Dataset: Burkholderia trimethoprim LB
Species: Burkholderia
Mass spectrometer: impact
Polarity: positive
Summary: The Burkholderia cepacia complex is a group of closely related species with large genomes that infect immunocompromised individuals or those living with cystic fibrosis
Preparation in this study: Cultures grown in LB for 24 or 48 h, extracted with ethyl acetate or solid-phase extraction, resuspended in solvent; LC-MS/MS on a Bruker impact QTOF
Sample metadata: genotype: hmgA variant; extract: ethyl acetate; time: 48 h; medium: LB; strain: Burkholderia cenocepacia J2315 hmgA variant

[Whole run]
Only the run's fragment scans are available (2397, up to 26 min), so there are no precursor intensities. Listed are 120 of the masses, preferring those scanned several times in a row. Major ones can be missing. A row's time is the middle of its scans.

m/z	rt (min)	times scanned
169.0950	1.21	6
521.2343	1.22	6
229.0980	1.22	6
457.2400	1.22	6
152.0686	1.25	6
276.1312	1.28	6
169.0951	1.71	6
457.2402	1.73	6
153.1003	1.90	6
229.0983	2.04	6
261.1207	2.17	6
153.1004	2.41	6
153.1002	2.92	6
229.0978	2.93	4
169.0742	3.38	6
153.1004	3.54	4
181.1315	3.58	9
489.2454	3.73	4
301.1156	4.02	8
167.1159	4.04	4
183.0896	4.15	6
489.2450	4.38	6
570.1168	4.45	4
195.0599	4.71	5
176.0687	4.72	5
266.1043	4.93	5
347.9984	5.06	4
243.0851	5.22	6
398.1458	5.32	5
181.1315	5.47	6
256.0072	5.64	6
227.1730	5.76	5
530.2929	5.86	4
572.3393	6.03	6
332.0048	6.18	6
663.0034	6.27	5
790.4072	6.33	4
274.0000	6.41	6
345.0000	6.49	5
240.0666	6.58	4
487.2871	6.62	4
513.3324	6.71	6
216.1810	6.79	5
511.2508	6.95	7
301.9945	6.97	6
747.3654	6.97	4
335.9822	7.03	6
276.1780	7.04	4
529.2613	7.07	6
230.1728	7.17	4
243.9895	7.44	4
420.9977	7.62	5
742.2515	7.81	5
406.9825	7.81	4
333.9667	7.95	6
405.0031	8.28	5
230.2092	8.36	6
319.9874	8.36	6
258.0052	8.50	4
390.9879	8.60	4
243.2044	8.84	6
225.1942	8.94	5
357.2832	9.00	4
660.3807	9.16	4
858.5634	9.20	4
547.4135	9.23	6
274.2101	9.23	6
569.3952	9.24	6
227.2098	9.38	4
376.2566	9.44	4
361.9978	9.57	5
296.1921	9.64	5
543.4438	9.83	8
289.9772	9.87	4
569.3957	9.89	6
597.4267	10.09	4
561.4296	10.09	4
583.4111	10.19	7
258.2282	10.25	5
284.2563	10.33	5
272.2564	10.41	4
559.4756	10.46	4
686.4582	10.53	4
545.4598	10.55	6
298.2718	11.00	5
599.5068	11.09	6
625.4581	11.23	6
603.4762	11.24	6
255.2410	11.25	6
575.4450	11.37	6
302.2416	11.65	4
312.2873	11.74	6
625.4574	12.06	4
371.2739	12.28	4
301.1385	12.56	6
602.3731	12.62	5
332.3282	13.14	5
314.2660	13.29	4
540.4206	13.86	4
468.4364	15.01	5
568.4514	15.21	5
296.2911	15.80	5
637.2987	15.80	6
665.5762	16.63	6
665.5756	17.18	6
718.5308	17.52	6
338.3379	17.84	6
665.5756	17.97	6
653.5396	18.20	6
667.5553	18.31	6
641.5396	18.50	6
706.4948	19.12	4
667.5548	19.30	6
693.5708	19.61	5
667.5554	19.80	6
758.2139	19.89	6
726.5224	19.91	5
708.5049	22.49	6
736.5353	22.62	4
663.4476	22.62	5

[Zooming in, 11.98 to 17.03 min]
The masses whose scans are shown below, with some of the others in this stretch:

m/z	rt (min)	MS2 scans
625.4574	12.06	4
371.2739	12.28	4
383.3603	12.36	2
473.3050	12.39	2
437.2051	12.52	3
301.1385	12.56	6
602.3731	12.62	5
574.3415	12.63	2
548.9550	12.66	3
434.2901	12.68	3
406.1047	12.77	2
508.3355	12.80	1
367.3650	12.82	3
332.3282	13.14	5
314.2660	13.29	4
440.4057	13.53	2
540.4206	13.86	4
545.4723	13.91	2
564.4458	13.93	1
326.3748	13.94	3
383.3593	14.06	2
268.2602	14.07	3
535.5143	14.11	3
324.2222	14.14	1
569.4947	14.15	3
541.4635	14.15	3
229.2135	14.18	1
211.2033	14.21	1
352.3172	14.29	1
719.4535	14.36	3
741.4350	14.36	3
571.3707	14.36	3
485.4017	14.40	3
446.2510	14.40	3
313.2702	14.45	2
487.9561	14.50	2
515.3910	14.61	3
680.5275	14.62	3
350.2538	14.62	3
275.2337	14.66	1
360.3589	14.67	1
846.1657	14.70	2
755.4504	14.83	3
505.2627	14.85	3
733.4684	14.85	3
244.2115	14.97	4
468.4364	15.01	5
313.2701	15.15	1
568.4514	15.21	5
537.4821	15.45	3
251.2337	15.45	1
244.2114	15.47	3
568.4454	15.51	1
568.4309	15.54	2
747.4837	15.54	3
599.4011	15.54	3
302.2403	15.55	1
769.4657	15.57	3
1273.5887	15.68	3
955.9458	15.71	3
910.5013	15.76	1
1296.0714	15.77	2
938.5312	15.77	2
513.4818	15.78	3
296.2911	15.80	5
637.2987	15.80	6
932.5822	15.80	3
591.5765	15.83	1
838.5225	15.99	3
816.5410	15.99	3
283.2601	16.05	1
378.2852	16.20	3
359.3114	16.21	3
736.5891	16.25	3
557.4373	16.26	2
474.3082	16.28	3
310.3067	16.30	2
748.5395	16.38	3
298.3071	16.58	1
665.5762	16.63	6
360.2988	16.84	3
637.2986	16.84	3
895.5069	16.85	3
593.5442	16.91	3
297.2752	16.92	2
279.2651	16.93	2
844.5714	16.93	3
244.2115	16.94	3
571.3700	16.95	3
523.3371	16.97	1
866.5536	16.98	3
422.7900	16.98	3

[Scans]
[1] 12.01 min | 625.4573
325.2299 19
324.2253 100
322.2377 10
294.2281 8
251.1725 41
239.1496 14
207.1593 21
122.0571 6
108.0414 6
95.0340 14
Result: Tentative composition C30H62N6NaO6+.
Annotated peaks: 322.2377 C19H32NO3+; 122.0571 C5H9NNaO+; 108.0414 C4H7NNaO+; 95.0340 C2H7O4+

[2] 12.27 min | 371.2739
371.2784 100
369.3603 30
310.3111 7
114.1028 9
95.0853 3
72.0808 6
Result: Low-mass fragments fit 95.0853 C7H11+, 72.0808 C4H10N+.

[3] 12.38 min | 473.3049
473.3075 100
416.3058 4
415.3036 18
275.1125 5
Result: Tentative composition C23H46NaO8+.

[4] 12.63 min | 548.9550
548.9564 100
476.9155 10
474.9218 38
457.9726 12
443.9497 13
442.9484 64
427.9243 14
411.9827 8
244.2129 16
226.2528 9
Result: Reads as inorganic or metal-containing ion.

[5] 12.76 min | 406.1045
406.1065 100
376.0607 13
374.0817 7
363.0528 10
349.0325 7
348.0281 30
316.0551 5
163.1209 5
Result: Tentative formulas, best first: C23H17FNO5+, score 0.36. Neutral losses: CH4O to 374.0817.

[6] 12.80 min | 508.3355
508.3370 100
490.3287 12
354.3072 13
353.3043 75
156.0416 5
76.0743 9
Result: C25H51NO7P+; most likely C25H50NO7P as [M+H]+. No structure assigned. Class: Glycerophospholipids.
Candidates for C25H50NO7P [M+H]+, with the chance of each: CCCCCCCCCC=CCCCCCCCC(=O)OCC(O)COP(=O)(O)OCCNC (in silico) (0.15); CCCCCCC1CC1CCCCCCCCCC(=O)OCC(O)COP(=O)(O)OCCNC (in silico) (0.04); not listed (0.81)
Annotated peaks: 508.3370 precursor; 490.3287 C25H49NO6P+ loss of H2O; 353.3043 C22H41O3+; 156.0416 C3H11NO4P+

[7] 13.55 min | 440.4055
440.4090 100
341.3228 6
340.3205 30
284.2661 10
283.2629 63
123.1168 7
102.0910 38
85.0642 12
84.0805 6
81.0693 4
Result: C27H54NO3+; most likely C27H53NO3 as [M+H]+. No structure assigned.
Candidates for C27H53NO3 [M+H]+, with the chance of each: CCCCCCCCCCCCCCCC(=O)OCCN1C(C)(C)CC(O)CC1(C)C (in silico) (0.20); not listed (0.80)
Annotated peaks: 440.4090 precursor; 340.3205 C21H42NO2+; 283.2629 C18H35O2+; 123.1168 C9H15+; 102.0910 C5H12NO+; 85.0642 C5H9O+; 84.0805 C5H10N+; 81.0693 C6H9+

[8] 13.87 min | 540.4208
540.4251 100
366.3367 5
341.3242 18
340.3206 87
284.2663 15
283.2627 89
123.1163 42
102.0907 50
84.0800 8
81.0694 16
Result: C31H58NO6+; most likely C31H57NO6 as [M+H]+. No structure assigned. Class: Fatty Acyls.
Candidates for C31H57NO6 [M+H]+, with the chance of each: CCCCCCCCCCCCCCCC(=O)OCCN1C(C)(C)CC(OC(=O)CCC(=O)O)CC1(C)C (in silico) (0.23); not listed (0.77)
Annotated peaks: 540.4251 precursor; 366.3367 C23H44NO2+; 340.3206 C21H42NO2+; 283.2627 C18H35O2+; 123.1163 C9H15+; 102.0907 C5H12NO+; 84.0800 C5H10N+; 81.0694 C6H9+

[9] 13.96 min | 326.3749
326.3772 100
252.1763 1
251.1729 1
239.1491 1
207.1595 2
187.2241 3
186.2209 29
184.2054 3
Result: [M]+ of C22H48N: Didecyl-dimethylammonium, CCCCCCCCCC[N+](C)(C)CCCCCCCCCC, or an isomer much like it. Class: Organonitrogen compounds.
Candidates for C22H48N [M]+, with the chance of each: Didecyl-dimethylammonium, CCCCCCCCCC[N+](C)(C)CCCCCCCCCC (0.48); not listed (0.52)
Annotated peaks: 326.3772 precursor; 186.2209 C12H28N+; 184.2054 C12H26N+

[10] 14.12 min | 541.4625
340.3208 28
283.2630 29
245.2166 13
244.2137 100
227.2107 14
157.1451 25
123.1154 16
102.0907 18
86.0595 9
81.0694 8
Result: Low-mass fragments fit 86.0595 C4H8NO+, 81.0694 C6H9+.

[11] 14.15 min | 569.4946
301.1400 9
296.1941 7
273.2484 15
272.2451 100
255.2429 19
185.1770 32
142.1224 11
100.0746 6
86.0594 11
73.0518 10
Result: Tentative formulas, best first: C32H65N4O4+, score 0.10. Low-mass fragments fit 86.0594 C4H8NO+.

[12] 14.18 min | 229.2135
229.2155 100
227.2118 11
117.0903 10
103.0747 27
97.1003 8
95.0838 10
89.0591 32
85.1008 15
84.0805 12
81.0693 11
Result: Low-mass fragments fit 97.1003 C7H13+.

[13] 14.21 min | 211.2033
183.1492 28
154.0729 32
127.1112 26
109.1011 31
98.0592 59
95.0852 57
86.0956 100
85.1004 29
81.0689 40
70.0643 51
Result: Low-mass fragments fit 85.1004 C6H13+.

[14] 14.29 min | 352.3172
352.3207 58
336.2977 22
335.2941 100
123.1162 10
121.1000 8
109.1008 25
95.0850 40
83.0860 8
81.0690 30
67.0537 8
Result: A weak lead: FA 22:3, C22H38O2, [M+NH4]+.
Annotated peaks: 352.3207 precursor; 335.2941 C22H39O2+ loss of NH3; 123.1162 C9H15+; 109.1008 C8H13+; 95.0850 C7H11+; 83.0860 C6H11+; 81.0690 C6H9+; 67.0537 C5H7+

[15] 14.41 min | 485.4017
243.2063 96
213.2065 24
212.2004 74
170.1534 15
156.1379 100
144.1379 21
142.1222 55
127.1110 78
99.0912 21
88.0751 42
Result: Tentative composition C26H53N4O4+.
Annotated peaks: 243.2063 C13H27N2O2+; 212.2004 C13H26NO+; 170.1534 C10H20NO+; 156.1379 C9H18NO+; 144.1379 C8H18NO+; 142.1222 C8H16NO+; 127.1110 C8H15O+; 99.0912 C5H11N2+; 88.0751 C4H10NO+

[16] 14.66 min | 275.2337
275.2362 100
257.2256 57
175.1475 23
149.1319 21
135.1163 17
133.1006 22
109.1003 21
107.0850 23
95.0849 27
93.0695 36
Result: The ion is C19H31O+.
Annotated peaks: 275.2362 precursor; 257.2256 C19H29+ loss of H2O; 175.1475 C13H19+; 149.1319 C11H17+; 135.1163 C10H15+; 133.1006 C10H13+; 109.1003 C8H13+; 107.0850 C8H11+; 95.0849 C7H11+; 93.0695 C7H9+

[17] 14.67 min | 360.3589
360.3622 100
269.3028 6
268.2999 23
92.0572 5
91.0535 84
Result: [M]+ of C25H46N: Cetalkonium, CCCCCCCCCCCCCCCC[N+](C)(C)Cc1ccccc1, or an isomer much like it. Class: Benzene and substituted derivatives.
Annotated peaks: 360.3622 precursor; 268.2999 C18H38N+ loss of C7H8; 91.0535 C7H7+

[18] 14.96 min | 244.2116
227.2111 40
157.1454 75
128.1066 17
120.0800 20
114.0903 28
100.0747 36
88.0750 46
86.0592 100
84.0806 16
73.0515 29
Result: Unassigned.

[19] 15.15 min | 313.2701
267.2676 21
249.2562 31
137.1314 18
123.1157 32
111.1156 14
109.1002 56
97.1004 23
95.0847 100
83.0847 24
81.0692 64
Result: C19H37O3+; most likely C19H36O3 as [M+H]+. No structure assigned. Class: Fatty Acyls.
Annotated peaks: 267.2676 C18H35O+ loss of CH2O2; 249.2562 C18H33+ loss of CH2O2 + H2O; 137.1314 C10H17+; 109.1002 C8H13+; 97.1004 C7H13+; 95.0847 C7H11+; 83.0847 C6H11+; 81.0692 C6H9+

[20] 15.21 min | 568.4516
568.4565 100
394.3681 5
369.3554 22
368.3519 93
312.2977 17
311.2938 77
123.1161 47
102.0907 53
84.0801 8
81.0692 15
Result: C33H62NO6+; most likely C33H61NO6 as [M+H]+. No structure assigned. Class: Fatty Acyls.
Candidates for C33H61NO6 [M+H]+, with the chance of each: CCCCCCCCCCCCCCCCCC(=O)OCCN1C(C)(C)CC(OC(=O)CCC(=O)O)CC1(C)C (in silico) (0.22); not listed (0.78)
Annotated peaks: 568.4565 precursor; 394.3681 C25H48NO2+; 368.3519 C23H46NO2+; 311.2938 C20H39O2+; 123.1161 C9H15+; 102.0907 C5H12NO+; 84.0801 C5H10N+; 81.0692 C6H9+

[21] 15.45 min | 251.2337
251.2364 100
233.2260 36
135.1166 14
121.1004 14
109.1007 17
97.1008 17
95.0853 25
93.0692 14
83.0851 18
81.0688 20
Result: The ion is C17H31O+.
Annotated peaks: 251.2364 precursor; 233.2260 C17H29+ loss of H2O; 135.1166 C10H15+; 121.1004 C9H13+; 109.1007 C8H13+; 97.1008 C7H13+; 95.0853 C7H11+; 93.0692 C7H9+; 83.0851 C6H11+; 81.0688 C6H9+

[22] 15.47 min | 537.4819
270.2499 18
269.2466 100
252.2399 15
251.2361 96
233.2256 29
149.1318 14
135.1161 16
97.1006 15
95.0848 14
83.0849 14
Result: The ion is C34H65O4+. Class: Fatty Acyls.
Annotated peaks: 269.2466 C17H33O2+; 251.2361 C17H31O+; 233.2256 C17H29+; 149.1318 C11H17+; 135.1161 C10H15+; 97.1006 C7H13+; 95.0848 C7H11+; 83.0849 C6H11+

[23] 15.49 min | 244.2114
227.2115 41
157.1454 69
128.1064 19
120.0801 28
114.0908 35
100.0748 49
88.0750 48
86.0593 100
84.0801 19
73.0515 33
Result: No confident match or formula.

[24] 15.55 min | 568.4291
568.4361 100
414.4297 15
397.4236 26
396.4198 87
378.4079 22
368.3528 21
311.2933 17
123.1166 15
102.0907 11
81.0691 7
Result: Tentative formulas, best first: C29H63NO7P+, score 0.56; C36H58NO4+, score 0.12. Top candidate: [M+H]+ of C29H62NO7P. Assuming C29H63NO7P+: fragments: 414.4297 C26H56NO2+, 396.4198 C26H54NO+, 378.4079 C26H52N+, 368.3528 C23H46NO2+, 311.2933 C20H39O2+, 123.1166 C9H15+, 102.0907 C5H12NO+, 81.0691 C6H9+.

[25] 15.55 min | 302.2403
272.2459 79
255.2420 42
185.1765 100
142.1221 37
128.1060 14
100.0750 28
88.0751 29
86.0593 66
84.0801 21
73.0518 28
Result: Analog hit: Fragin | CCCCCCCC(=O)NCC(C(C)C)[N+]([O-])=NO | [M+H]+ | delta +28.0313 | +C2H4. Likely C15H31N3O3, observed as [M+H]+. Suggests C2H4 more (chain two carbons longer, or two methyls).
Annotated peaks: 142.1221 C8H16NO+; 128.1060 C7H14NO+; 100.0750 C5H10NO+; 88.0751 C4H10NO+; 86.0593 C4H8NO+; 84.0801 C5H10N+

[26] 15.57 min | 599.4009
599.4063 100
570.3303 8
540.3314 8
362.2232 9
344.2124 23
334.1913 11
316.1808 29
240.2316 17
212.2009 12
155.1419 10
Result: Neutral losses: C3H9N to 540.3314.

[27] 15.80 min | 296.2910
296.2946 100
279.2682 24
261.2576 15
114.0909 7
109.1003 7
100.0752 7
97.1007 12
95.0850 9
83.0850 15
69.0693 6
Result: The ion is C19H38NO+. Class: Fatty Acyls.
Annotated peaks: 296.2946 precursor; 279.2682 C19H35O+ loss of NH3; 261.2576 C19H33+ loss of H2O + NH3; 114.0909 C6H12NO+; 109.1003 C8H13+; 100.0752 C5H10NO+; 97.1007 C7H13+; 95.0850 C7H11+; 83.0850 C6H11+; 69.0693 C5H9+

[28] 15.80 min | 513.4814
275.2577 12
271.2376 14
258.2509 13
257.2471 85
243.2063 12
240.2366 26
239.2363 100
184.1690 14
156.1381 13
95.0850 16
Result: The ion is C32H65O4+.
Annotated peaks: 275.2577 C16H35O3+; 257.2471 C16H33O2+; 239.2363 C16H31O+; 95.0850 C7H11+

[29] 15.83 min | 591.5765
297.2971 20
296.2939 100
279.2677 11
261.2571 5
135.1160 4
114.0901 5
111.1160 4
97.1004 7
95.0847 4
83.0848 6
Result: Tentative composition C38H75N2O2+.
Annotated peaks: 296.2939 C19H38NO+; 279.2677 C19H35O+; 261.2571 C19H33+; 111.1160 C8H15+; 97.1004 C7H13+; 95.0847 C7H11+; 83.0848 C6H11+

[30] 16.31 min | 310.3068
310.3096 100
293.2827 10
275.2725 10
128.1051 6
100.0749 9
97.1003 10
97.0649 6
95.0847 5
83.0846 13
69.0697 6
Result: C20H40NO+; most likely C20H39NO as [M+H]+. No structure assigned.
Annotated peaks: 310.3096 precursor; 293.2827 C20H37O+ loss of NH3; 275.2725 C20H35+ loss of H2O + NH3; 100.0749 C5H10NO+; 97.1003 C7H13+; 97.0649 C6H9O+; 95.0847 C7H11+; 83.0846 C6H11+; 69.0697 C5H9+

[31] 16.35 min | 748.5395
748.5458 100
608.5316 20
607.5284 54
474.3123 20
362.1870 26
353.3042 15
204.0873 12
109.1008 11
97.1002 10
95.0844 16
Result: A weak lead: PS O-34:1, C40H78NO9P, [M+H]+.
Annotated peaks: 748.5458 precursor; 607.5284 C38H71O5+; 362.1870 C20H29NO3P+; 353.3042 C22H41O3+; 204.0873 C8H14NO5+; 109.1008 C8H13+; 97.1002 C7H13+

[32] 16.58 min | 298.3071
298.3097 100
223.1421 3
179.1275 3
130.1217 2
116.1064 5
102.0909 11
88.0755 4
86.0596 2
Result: C19H40NO+; most likely C19H39NO as [M+H]+. No structure assigned. Class: Fatty Acyls.
Annotated peaks: 298.3097 precursor; 130.1217 C7H16NO+; 116.1064 C6H14NO+; 102.0909 C5H12NO+; 88.0755 C4H10NO+; 86.0596 C4H8NO+

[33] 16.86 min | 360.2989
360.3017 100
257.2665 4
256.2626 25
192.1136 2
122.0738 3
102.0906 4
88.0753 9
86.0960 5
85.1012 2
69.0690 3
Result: C21H43ClNO+; most likely C21H42ClNO as [M+H]+. No structure assigned. Class: Fatty Acyls.
Candidates for C21H42ClNO [M+H]+, with the chance of each: CCCCCCCCCCCCCCCC(=O)NCCCCCCl (in silico) (0.22); not listed (0.78)
Annotated peaks: 360.3017 precursor; 256.2626 C16H34NO+; 192.1136 C9H19ClNO+; 122.0738 C5H13ClN+; 102.0906 C5H12NO+; 88.0753 C4H10NO+; 86.0960 C5H12N+; 85.1012 C6H13+; 69.0690 C5H9+

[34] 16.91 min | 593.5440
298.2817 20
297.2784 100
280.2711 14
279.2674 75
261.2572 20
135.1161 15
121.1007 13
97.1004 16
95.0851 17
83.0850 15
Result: The ion is C38H73O4+.
Annotated peaks: 297.2784 C19H37O2+; 279.2674 C19H35O+; 261.2572 C19H33+; 135.1161 C10H15+; 121.1007 C9H13+; 97.1004 C7H13+; 95.0851 C7H11+; 83.0850 C6H11+

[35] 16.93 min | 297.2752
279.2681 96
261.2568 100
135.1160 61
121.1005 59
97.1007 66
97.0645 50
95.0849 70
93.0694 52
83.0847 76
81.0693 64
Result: The ion is C19H37O2+.
Annotated peaks: 279.2681 C19H35O+ loss of H2O; 261.2568 C19H33+ loss of 2 H2O; 135.1160 C10H15+; 121.1005 C9H13+; 97.1007 C7H13+; 97.0645 C6H9O+; 95.0849 C7H11+; 93.0694 C7H9+; 83.0847 C6H11+; 81.0693 C6H9+

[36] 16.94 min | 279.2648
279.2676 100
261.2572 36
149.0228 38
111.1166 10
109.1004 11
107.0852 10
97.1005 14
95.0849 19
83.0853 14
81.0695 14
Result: The ion is C19H35O+.
Annotated peaks: 279.2676 precursor; 261.2572 C19H33+ loss of H2O; 111.1166 C8H15+; 109.1004 C8H13+; 107.0852 C8H11+; 97.1005 C7H13+; 95.0849 C7H11+; 83.0853 C6H11+; 81.0695 C6H9+

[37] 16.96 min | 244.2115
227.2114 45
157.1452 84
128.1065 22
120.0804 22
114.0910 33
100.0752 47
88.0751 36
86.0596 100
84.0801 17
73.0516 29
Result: No confident match or formula.

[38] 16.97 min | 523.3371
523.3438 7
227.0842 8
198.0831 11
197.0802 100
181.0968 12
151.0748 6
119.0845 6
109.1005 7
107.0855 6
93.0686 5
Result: Low-mass fragments fit 119.0845 C9H11+, 109.1005 C8H13+, 107.0855 C8H11+.

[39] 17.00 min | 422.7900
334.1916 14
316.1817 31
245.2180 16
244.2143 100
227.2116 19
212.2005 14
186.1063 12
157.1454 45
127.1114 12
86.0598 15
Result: Low-mass fragments fit 86.0598 C4H8NO+.

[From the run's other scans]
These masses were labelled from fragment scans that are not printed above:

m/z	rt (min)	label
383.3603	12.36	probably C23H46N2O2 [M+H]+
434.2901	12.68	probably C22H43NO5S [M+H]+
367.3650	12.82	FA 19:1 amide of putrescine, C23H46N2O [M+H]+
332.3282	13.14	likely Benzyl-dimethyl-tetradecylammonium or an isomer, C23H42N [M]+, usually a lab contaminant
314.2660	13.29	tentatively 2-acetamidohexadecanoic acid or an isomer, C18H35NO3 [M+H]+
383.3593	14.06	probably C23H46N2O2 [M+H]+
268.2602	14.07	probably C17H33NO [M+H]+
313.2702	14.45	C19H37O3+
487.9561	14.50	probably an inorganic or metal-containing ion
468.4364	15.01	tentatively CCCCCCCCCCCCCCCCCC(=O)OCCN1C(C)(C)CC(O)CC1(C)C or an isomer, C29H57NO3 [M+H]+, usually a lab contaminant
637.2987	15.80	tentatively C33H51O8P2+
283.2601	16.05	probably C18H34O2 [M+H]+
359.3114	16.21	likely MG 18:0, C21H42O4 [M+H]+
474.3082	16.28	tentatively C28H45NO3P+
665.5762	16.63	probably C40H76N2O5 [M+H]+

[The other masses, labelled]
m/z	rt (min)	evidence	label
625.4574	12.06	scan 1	tentatively C30H62N6NaO6+
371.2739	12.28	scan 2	unassigned
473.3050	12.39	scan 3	tentatively C23H46NaO8+
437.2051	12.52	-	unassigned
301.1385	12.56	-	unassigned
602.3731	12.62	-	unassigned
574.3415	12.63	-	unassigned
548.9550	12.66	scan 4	probably an inorganic or metal-containing ion
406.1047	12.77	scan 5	unassigned
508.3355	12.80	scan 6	probably C25H50NO7P [M+H]+
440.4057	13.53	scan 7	probably C27H53NO3 [M+H]+
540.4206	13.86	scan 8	probably C31H57NO6 [M+H]+
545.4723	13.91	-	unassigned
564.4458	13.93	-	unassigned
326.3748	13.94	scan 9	Didecyl-dimethylammonium or an isomer, C22H48N [M]+, usually a lab contaminant
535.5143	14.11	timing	probably [2M+H]+ of the molecule that gives 268.2602 (C17H33NO)
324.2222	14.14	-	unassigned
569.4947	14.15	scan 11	unassigned
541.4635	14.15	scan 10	unassigned
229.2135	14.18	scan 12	unassigned
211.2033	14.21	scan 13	unassigned
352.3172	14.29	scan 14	tentatively FA 22:3, C22H38O2 [M+NH4]+
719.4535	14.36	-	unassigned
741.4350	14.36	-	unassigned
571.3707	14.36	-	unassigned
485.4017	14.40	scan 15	tentatively C26H53N4O4+
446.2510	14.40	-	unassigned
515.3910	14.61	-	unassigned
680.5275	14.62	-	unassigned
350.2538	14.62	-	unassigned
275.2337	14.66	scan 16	C19H31O+
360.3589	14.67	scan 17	Cetalkonium or an isomer, C25H46N [M]+, usually a lab contaminant
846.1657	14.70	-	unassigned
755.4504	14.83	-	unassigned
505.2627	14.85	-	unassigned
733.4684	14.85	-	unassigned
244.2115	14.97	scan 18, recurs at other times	unassigned (perhaps background, or a peak's tail)
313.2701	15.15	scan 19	probably C19H36O3 [M+H]+
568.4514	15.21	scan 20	probably C33H61NO6 [M+H]+
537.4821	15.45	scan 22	C34H65O4+
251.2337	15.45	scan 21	C17H31O+
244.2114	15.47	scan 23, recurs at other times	unassigned (perhaps background, or a peak's tail)
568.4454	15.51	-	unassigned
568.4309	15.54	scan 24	unassigned
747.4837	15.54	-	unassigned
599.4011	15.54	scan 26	unassigned
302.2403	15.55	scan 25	probably C15H31N3O3 [M+H]+
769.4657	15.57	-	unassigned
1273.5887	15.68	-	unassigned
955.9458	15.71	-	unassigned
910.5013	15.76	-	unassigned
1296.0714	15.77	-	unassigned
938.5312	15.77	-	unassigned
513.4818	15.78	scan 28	C32H65O4+
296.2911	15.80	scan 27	C19H38NO+
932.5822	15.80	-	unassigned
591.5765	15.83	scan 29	tentatively C38H75N2O2+
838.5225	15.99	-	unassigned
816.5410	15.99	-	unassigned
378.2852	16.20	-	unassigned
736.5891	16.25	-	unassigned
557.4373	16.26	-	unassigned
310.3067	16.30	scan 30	probably C20H39NO [M+H]+
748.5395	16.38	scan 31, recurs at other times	tentatively PS O-34:1, C40H78NO9P [M+H]+ (perhaps background, or a peak's tail)
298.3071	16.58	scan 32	probably C19H39NO [M+H]+
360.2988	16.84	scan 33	probably C21H42ClNO [M+H]+
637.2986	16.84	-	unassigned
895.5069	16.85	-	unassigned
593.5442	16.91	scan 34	C38H73O4+
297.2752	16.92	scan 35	C19H37O2+
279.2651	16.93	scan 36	C19H35O+
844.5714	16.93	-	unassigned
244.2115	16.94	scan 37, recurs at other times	unassigned (perhaps background, or a peak's tail)
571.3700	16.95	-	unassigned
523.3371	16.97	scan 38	unassigned
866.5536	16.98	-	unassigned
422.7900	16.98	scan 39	unassigned

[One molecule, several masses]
- At 14.07 min, 2 masses probably come from one molecule, C17H33NO: 268.2602 [M+H]+ and 535.5143 [2M+H]+.